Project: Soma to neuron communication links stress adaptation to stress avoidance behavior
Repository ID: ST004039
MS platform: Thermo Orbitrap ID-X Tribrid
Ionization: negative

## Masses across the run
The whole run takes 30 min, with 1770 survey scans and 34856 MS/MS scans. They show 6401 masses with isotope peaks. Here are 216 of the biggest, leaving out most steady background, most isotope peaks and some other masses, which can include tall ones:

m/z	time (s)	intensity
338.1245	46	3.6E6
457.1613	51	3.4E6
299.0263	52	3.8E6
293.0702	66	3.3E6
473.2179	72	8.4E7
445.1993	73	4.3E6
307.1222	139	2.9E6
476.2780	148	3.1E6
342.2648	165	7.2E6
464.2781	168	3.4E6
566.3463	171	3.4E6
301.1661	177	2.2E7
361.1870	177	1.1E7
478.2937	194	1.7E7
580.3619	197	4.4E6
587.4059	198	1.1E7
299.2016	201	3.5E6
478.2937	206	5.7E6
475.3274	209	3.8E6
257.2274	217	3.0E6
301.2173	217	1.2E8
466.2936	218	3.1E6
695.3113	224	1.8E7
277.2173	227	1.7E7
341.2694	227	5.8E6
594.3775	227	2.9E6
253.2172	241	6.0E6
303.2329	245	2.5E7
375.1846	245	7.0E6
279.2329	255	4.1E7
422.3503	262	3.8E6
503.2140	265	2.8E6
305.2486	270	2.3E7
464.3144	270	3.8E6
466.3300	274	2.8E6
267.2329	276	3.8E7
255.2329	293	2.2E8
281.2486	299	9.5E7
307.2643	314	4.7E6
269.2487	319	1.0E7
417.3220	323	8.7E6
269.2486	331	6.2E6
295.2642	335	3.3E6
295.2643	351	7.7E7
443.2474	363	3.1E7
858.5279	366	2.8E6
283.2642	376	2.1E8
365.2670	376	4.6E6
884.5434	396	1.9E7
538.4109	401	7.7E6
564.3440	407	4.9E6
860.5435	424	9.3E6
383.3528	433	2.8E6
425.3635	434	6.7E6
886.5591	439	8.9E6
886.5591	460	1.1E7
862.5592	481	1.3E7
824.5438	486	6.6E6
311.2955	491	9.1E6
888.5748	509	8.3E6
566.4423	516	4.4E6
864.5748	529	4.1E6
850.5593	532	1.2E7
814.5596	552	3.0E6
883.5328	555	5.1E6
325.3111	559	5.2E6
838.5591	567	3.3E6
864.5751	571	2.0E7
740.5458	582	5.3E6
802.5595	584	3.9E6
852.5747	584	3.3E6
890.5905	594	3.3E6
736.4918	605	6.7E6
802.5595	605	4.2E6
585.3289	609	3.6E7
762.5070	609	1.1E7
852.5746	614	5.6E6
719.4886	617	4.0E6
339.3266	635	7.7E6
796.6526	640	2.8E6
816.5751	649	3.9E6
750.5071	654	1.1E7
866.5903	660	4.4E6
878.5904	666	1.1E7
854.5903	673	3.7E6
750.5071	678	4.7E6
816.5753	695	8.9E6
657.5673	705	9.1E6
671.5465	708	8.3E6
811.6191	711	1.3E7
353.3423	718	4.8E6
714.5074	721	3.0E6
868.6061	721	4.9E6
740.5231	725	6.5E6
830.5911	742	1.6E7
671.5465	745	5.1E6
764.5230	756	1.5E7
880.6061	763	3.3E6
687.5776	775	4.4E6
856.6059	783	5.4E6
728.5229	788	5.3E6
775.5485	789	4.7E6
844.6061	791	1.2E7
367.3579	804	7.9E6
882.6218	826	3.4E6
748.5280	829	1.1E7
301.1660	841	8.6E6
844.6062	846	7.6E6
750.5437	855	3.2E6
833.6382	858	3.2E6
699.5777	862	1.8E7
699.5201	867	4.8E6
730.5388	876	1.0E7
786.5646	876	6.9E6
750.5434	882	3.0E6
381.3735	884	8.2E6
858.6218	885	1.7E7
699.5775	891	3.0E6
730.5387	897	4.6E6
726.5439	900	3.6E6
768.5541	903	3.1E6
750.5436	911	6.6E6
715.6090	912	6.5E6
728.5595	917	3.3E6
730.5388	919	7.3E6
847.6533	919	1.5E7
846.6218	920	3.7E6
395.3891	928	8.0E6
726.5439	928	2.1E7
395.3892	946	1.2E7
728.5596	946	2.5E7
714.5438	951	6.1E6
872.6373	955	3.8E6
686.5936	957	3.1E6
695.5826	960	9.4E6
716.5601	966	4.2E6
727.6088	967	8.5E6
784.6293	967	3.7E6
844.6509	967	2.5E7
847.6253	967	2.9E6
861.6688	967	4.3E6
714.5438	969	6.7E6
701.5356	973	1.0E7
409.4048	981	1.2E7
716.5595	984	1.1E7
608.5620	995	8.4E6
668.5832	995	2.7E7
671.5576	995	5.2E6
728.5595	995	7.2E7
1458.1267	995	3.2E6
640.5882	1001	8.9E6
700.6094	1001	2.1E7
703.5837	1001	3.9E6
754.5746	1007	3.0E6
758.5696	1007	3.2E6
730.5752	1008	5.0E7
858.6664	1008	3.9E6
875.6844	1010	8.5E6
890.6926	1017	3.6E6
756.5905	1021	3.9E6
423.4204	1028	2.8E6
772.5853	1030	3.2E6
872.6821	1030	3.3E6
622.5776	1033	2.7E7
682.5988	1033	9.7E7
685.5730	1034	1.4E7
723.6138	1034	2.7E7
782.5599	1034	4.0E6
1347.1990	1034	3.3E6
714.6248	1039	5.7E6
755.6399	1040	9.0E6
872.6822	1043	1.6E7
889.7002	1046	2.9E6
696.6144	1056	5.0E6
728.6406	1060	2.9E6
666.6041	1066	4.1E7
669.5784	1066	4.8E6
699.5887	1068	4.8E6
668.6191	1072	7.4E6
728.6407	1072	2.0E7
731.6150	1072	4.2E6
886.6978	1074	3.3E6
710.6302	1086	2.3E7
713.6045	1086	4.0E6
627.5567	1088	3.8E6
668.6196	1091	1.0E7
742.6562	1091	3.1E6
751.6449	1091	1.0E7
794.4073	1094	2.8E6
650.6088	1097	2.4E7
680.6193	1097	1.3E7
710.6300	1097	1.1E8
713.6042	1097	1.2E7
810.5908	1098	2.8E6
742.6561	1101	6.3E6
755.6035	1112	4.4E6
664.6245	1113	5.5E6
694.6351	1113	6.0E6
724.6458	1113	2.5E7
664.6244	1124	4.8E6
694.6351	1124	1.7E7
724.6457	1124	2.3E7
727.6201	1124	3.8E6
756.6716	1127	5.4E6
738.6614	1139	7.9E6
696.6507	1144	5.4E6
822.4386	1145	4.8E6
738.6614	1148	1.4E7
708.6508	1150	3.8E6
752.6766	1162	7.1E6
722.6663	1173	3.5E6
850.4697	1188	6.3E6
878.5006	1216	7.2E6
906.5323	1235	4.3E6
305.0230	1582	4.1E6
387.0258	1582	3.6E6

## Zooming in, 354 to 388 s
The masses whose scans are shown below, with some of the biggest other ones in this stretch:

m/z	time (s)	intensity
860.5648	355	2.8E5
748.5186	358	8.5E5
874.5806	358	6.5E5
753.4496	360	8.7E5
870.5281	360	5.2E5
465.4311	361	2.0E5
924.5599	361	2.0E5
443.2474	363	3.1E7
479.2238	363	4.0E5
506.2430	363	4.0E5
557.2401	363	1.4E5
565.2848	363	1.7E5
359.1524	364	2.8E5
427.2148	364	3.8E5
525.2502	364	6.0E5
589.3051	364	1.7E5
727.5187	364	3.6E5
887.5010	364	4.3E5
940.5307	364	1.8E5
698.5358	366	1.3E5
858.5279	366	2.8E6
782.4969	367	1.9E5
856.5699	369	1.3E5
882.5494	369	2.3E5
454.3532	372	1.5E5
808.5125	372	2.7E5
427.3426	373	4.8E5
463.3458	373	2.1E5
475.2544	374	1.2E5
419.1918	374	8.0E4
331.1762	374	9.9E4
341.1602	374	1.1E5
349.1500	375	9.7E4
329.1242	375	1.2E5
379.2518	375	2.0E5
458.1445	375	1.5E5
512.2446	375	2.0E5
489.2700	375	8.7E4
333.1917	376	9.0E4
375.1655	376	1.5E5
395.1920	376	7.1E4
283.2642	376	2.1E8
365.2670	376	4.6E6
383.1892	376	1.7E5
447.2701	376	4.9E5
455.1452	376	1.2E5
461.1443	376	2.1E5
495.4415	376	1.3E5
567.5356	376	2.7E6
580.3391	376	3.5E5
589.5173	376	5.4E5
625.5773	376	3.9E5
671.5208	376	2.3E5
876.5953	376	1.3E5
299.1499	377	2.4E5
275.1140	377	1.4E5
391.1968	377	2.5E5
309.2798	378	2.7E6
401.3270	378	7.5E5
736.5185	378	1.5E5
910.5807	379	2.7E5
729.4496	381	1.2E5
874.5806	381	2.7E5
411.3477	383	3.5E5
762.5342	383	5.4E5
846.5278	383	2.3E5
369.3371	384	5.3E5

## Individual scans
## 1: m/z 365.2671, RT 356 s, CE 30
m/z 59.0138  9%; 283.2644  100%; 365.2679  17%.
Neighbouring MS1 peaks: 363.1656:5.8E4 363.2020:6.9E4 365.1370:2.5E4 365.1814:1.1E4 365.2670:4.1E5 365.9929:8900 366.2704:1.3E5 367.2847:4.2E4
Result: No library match. Candidate ion formulas, none certain: C20H36F3O2-, score 0.17.

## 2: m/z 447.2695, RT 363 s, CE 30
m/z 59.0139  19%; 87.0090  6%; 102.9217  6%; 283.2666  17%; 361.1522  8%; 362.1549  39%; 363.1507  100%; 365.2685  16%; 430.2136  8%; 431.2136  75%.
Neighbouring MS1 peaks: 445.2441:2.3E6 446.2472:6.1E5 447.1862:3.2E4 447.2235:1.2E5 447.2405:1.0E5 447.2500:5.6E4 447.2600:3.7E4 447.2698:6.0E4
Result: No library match. No confident formula. The spectrum may be mixed.

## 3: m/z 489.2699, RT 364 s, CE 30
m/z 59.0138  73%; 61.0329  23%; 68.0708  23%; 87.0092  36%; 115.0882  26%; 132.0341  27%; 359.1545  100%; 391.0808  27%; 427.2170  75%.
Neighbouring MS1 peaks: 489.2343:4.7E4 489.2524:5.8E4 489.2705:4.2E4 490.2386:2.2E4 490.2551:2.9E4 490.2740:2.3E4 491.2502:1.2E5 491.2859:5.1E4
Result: Tentative composition C24H41O10-. This scan alone may not settle the call. Some main peaks are unassigned, so the spectrum may be mixed. The spectrum may be mixed.

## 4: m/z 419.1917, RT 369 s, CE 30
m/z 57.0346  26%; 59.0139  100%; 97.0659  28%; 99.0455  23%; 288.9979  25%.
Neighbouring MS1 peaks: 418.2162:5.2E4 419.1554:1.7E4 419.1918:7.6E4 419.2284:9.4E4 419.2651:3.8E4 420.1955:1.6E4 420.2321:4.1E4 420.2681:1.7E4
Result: Composition C19H31O10-; not identified further. Estimated probability 0.98.
Annotated peaks:
  m/z 57.0346 C3H5O-
  m/z 59.0139 C2H3O2-
  m/z 97.0659 C6H9O-
  m/z 99.0455 C5H7O2-

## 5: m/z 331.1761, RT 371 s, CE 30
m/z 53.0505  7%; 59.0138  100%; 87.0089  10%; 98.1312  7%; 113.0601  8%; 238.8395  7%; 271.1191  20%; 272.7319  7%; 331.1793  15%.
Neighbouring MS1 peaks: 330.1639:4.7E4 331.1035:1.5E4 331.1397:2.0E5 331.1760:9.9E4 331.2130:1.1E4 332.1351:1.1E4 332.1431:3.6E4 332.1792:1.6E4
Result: Composition C16H27O7-; not identified further. Estimated probability 0.98.
Annotated peaks:
  m/z 59.0138 C2H3O2-
  m/z 87.0089 C3H3O3-
  m/z 113.0601 C6H9O2-
  m/z 271.1191 C13H19O6- (C3H8O lost)
  m/z 331.1793 C16H27O7- (precursor)

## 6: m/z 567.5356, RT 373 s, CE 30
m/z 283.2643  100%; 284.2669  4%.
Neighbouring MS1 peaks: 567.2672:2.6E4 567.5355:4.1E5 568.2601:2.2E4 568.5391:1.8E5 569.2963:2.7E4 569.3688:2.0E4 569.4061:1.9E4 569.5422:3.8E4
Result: Composition C36H71O4-; not identified further. Estimated probability 1.00.
Annotated peaks:
  m/z 283.2643 C18H35O2-

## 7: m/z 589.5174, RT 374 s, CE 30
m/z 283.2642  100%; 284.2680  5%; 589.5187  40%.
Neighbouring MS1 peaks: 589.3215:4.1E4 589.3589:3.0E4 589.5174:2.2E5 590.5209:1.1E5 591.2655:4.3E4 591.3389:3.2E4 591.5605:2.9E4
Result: Composition C36H70NaO4-; not identified further. Another ion of the same compound would help confirm this. Estimated probability 0.98.
Annotated peaks:
  m/z 283.2642 C18H35O2-
  m/z 589.5187 C36H70NaO4- (precursor)

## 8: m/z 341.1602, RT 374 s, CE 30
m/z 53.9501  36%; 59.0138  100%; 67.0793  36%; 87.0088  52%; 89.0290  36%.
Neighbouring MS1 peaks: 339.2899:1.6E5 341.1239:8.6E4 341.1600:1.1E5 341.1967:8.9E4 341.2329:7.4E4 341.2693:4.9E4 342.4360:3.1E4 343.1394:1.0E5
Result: Composition C17H25O7-; not identified further. Estimated probability 0.93.
Annotated peaks:
  m/z 59.0138 C2H3O2-
  m/z 87.0088 C3H3O3-

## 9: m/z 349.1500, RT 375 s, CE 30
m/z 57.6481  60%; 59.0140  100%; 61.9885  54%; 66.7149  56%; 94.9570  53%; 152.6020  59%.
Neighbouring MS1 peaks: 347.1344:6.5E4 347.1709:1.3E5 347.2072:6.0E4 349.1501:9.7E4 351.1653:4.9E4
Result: Tentative composition C15H25O9-. Some main peaks are unassigned, so the spectrum may be mixed.

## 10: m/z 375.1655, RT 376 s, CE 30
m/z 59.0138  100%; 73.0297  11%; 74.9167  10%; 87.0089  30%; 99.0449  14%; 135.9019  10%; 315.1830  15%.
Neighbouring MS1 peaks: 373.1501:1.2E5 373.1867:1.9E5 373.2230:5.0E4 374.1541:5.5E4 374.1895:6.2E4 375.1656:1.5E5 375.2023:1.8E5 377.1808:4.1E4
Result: Tentative composition C17H27O9-. Estimated probability 0.62. The spectrum may be mixed.
Annotated peaks:
  m/z 59.0138 C2H3O2-
  m/z 73.0297 C3H5O2-
  m/z 87.0089 C3H3O3-
  m/z 99.0449 C5H7O2-

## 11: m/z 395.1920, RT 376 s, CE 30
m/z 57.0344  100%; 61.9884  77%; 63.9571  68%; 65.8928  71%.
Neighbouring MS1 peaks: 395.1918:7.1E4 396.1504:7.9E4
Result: Tentative composition C17H31O10-. Another ion of the same compound would help confirm this.

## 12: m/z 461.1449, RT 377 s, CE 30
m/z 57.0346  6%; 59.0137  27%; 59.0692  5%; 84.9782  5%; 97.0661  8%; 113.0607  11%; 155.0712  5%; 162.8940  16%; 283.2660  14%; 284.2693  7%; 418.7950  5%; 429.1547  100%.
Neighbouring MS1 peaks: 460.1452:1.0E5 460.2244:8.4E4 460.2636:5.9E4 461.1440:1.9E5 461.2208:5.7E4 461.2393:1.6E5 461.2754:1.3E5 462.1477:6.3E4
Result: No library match. Candidate ion formulas, none certain: C23H25O10-, score 0.84. If right, neutral C23H26O10, [M-H]-. If C23H25O10-: assigned ions: 155.0712 C8H11O3-, 113.0607 C6H9O2-, 97.0661 C6H9O-, 59.0137 C2H3O2-, 57.0346 C3H5O-. The spectrum may be mixed.

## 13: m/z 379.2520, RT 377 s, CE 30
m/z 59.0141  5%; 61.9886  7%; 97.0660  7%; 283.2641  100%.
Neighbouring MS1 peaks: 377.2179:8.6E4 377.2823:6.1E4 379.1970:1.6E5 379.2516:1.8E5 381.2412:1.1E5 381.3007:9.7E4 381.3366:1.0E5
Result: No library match. Candidate ion formulas, none certain: C19H39O5S-, score 0.36.

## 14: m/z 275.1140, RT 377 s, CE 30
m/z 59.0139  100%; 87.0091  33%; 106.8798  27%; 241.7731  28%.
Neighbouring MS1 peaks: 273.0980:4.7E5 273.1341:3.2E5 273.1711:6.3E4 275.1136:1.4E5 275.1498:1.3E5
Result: Tentative composition C12H19O7-. This scan alone may not settle the call. Estimated probability 0.87.
Annotated peaks:
  m/z 59.0139 C2H3O2-
  m/z 87.0091 C3H3O3-

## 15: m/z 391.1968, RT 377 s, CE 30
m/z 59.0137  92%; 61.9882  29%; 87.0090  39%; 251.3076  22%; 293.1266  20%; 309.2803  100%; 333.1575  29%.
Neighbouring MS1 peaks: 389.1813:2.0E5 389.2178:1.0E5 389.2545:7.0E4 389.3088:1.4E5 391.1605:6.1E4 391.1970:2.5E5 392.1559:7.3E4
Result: Tentative composition C18H31O9-. This scan alone may not settle the call.

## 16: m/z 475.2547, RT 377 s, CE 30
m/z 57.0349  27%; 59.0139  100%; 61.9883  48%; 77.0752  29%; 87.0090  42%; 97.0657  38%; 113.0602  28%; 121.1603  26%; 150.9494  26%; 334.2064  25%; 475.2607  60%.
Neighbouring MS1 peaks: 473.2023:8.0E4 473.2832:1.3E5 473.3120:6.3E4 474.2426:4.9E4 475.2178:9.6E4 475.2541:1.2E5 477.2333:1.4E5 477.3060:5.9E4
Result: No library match. No confident formula.

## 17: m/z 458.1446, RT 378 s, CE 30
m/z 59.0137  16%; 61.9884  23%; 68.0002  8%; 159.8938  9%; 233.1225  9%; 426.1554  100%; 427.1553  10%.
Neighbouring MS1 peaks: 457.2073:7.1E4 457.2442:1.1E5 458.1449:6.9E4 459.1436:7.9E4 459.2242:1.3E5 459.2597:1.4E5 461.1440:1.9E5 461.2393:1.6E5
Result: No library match. No confident formula.

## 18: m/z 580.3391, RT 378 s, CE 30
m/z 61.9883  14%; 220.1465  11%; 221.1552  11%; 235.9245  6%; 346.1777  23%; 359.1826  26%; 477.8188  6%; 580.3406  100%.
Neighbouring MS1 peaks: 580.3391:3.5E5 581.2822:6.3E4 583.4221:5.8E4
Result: Tentative composition C33H46N3O6-. Estimated probability 0.81.
Annotated peaks:
  m/z 220.1465 C12H18N3O-
  m/z 221.1552 C14H21O2-
  m/z 346.1777 C18H24N3O4-
  m/z 580.3406 C33H46N3O6- (precursor)

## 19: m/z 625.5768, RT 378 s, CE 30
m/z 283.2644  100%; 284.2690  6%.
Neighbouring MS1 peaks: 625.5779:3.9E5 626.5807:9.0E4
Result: Tentative composition C39H77O5-. This scan alone may not settle the call. Estimated probability 0.80.
Annotated peaks:
  m/z 283.2644 C18H35O2-

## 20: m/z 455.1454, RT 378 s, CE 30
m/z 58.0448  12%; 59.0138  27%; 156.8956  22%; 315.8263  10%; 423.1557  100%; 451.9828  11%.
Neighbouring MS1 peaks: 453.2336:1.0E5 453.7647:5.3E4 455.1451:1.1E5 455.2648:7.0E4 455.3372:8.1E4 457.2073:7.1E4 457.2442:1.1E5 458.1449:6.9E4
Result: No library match. Candidate ion formulas, none certain: C23H23N2O8-, score 0.42. The spectrum may be mixed.

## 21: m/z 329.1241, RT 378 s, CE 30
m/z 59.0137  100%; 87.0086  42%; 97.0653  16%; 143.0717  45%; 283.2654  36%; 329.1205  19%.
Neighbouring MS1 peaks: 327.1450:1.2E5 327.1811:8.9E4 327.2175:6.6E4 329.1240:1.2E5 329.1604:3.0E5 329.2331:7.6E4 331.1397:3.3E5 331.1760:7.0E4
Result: Tentative composition C15H21O8-. Estimated probability 0.79. The spectrum may be mixed.
Annotated peaks:
  m/z 59.0137 C2H3O2-
  m/z 87.0086 C3H3O3-
  m/z 97.0653 C6H9O-
  m/z 143.0717 C7H11O3-
  m/z 329.1205 C15H21O8- (precursor)

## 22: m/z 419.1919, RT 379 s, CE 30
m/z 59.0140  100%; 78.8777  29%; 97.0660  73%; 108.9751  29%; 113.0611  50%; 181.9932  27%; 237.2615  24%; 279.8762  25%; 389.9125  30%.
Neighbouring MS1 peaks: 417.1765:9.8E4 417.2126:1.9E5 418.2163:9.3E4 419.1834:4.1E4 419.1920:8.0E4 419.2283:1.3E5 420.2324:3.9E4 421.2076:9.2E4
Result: Tentative composition C19H31O10-. Estimated probability 0.65. The spectrum may be mixed.
Annotated peaks:
  m/z 59.0140 C2H3O2-
  m/z 97.0660 C6H9O-
  m/z 113.0611 C6H9O2-

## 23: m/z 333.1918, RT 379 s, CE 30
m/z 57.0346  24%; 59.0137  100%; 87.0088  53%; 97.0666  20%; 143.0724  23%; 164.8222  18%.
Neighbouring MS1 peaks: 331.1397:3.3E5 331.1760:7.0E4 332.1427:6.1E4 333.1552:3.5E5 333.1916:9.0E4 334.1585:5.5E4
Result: Composition C16H29O7-; not identified further. This scan alone may not settle the call. Estimated probability 0.93. The spectrum may be mixed.
Annotated peaks:
  m/z 57.0346 C3H5O-
  m/z 59.0137 C2H3O2-
  m/z 87.0088 C3H3O3-
  m/z 97.0666 C6H9O-

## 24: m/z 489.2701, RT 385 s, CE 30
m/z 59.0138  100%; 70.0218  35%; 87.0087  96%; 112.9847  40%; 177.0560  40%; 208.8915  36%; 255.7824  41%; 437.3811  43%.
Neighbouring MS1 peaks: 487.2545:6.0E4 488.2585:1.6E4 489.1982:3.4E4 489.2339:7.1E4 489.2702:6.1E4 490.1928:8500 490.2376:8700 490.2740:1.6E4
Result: Tentative composition C24H41O10-. This spectrum alone may not be enough to confirm it. Estimated probability 0.59. The spectrum may be mixed.
Annotated peaks:
  m/z 59.0138 C2H3O2-
  m/z 87.0087 C3H3O3-
  m/z 177.0560 C10H9O3-

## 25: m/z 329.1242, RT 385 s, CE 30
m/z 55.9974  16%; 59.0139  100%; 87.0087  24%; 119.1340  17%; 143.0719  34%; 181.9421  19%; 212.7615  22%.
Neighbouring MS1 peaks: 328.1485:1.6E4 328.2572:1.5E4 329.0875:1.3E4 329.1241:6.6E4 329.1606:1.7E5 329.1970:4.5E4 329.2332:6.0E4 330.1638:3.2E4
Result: Tentative composition C15H21O8-. This scan alone may not settle the call. Estimated probability 0.90. The spectrum may be mixed.
Annotated peaks:
  m/z 59.0139 C2H3O2-
  m/z 87.0087 C3H3O3-
  m/z 143.0719 C7H11O3-

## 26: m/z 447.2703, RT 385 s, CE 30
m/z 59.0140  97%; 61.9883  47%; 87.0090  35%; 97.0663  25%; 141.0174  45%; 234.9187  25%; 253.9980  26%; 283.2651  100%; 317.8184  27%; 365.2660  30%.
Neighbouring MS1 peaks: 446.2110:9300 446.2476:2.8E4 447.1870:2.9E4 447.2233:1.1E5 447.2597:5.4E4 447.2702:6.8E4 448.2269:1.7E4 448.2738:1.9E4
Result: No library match. No confident formula. The spectrum may be mixed.

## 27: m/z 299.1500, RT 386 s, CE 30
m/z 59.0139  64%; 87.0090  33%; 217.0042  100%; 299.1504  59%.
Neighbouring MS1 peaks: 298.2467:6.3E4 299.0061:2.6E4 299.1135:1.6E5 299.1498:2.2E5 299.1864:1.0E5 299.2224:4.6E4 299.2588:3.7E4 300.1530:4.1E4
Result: Composition C15H23O6-; not identified further. This scan alone may not settle the call. The spectrum may be mixed.

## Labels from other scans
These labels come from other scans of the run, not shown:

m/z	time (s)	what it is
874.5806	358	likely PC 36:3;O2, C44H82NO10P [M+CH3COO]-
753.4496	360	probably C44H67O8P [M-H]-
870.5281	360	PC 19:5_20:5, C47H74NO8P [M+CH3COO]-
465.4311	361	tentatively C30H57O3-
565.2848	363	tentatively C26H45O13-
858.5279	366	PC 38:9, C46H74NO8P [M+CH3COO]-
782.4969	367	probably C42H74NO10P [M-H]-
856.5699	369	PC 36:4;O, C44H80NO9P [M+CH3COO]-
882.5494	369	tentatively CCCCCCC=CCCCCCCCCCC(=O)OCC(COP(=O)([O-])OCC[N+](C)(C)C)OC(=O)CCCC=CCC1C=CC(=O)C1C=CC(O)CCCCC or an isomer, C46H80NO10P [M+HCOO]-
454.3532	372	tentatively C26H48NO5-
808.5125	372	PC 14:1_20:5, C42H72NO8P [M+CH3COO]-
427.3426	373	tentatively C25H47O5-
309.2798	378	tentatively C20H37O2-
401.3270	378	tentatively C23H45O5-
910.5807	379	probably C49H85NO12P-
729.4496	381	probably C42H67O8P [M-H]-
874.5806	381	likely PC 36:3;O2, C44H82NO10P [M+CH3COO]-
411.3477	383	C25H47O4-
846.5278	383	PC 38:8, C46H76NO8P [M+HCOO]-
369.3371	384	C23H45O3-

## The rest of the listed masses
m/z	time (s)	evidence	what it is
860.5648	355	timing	probably [M+HCOO]- of the molecule that gives 874.5806 (likely PC 36:3;O2)
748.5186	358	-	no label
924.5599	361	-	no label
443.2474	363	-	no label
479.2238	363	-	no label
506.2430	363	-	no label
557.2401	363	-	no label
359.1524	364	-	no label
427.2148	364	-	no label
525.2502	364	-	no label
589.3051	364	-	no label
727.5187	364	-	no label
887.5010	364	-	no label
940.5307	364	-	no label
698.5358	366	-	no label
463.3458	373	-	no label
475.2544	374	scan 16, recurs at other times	no label (perhaps background, or a peak's tail)
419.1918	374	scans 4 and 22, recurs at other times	C19H31O10- (perhaps background, or a peak's tail)
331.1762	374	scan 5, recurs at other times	C16H27O7- (perhaps background, or a peak's tail)
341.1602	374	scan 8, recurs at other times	C17H25O7- (perhaps background, or a peak's tail)
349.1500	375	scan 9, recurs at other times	tentatively C15H25O9- (the spectrum may be mixed) (perhaps background, or a peak's tail)
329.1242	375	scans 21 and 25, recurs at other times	tentatively C15H21O8- (the spectrum may be mixed) (perhaps background, or a peak's tail)
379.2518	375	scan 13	no label
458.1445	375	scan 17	no label
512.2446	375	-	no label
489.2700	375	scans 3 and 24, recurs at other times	tentatively C24H41O10- (the spectrum may be mixed) (perhaps background, or a peak's tail)
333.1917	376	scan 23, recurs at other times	probably C16H29O7- (the spectrum may be mixed) (perhaps background, or a peak's tail)
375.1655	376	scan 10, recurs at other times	tentatively C17H27O9- (the spectrum may be mixed) (perhaps background, or a peak's tail)
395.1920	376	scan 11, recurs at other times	tentatively C17H31O10- (perhaps background, or a peak's tail)
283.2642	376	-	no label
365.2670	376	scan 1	no label
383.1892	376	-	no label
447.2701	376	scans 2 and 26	no label
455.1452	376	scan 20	no label
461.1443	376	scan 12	no label
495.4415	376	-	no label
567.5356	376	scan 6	C36H71O4-
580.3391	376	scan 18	tentatively C33H46N3O6-
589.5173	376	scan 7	probably C36H70NaO4-
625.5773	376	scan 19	tentatively C39H77O5-
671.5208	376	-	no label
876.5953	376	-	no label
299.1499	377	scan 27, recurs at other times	probably C15H23O6- (the spectrum may be mixed) (perhaps background, or a peak's tail)
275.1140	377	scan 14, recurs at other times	tentatively C12H19O7- (perhaps background, or a peak's tail)
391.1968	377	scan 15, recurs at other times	tentatively C18H31O9- (perhaps background, or a peak's tail)
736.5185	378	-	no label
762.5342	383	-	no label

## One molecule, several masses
- At 358 s, 2 masses probably come from one molecule, likely PC 36:3;O2 (C44H82NO10P): 874.5806 [M+CH3COO]- and 860.5648 [M+HCOO]-.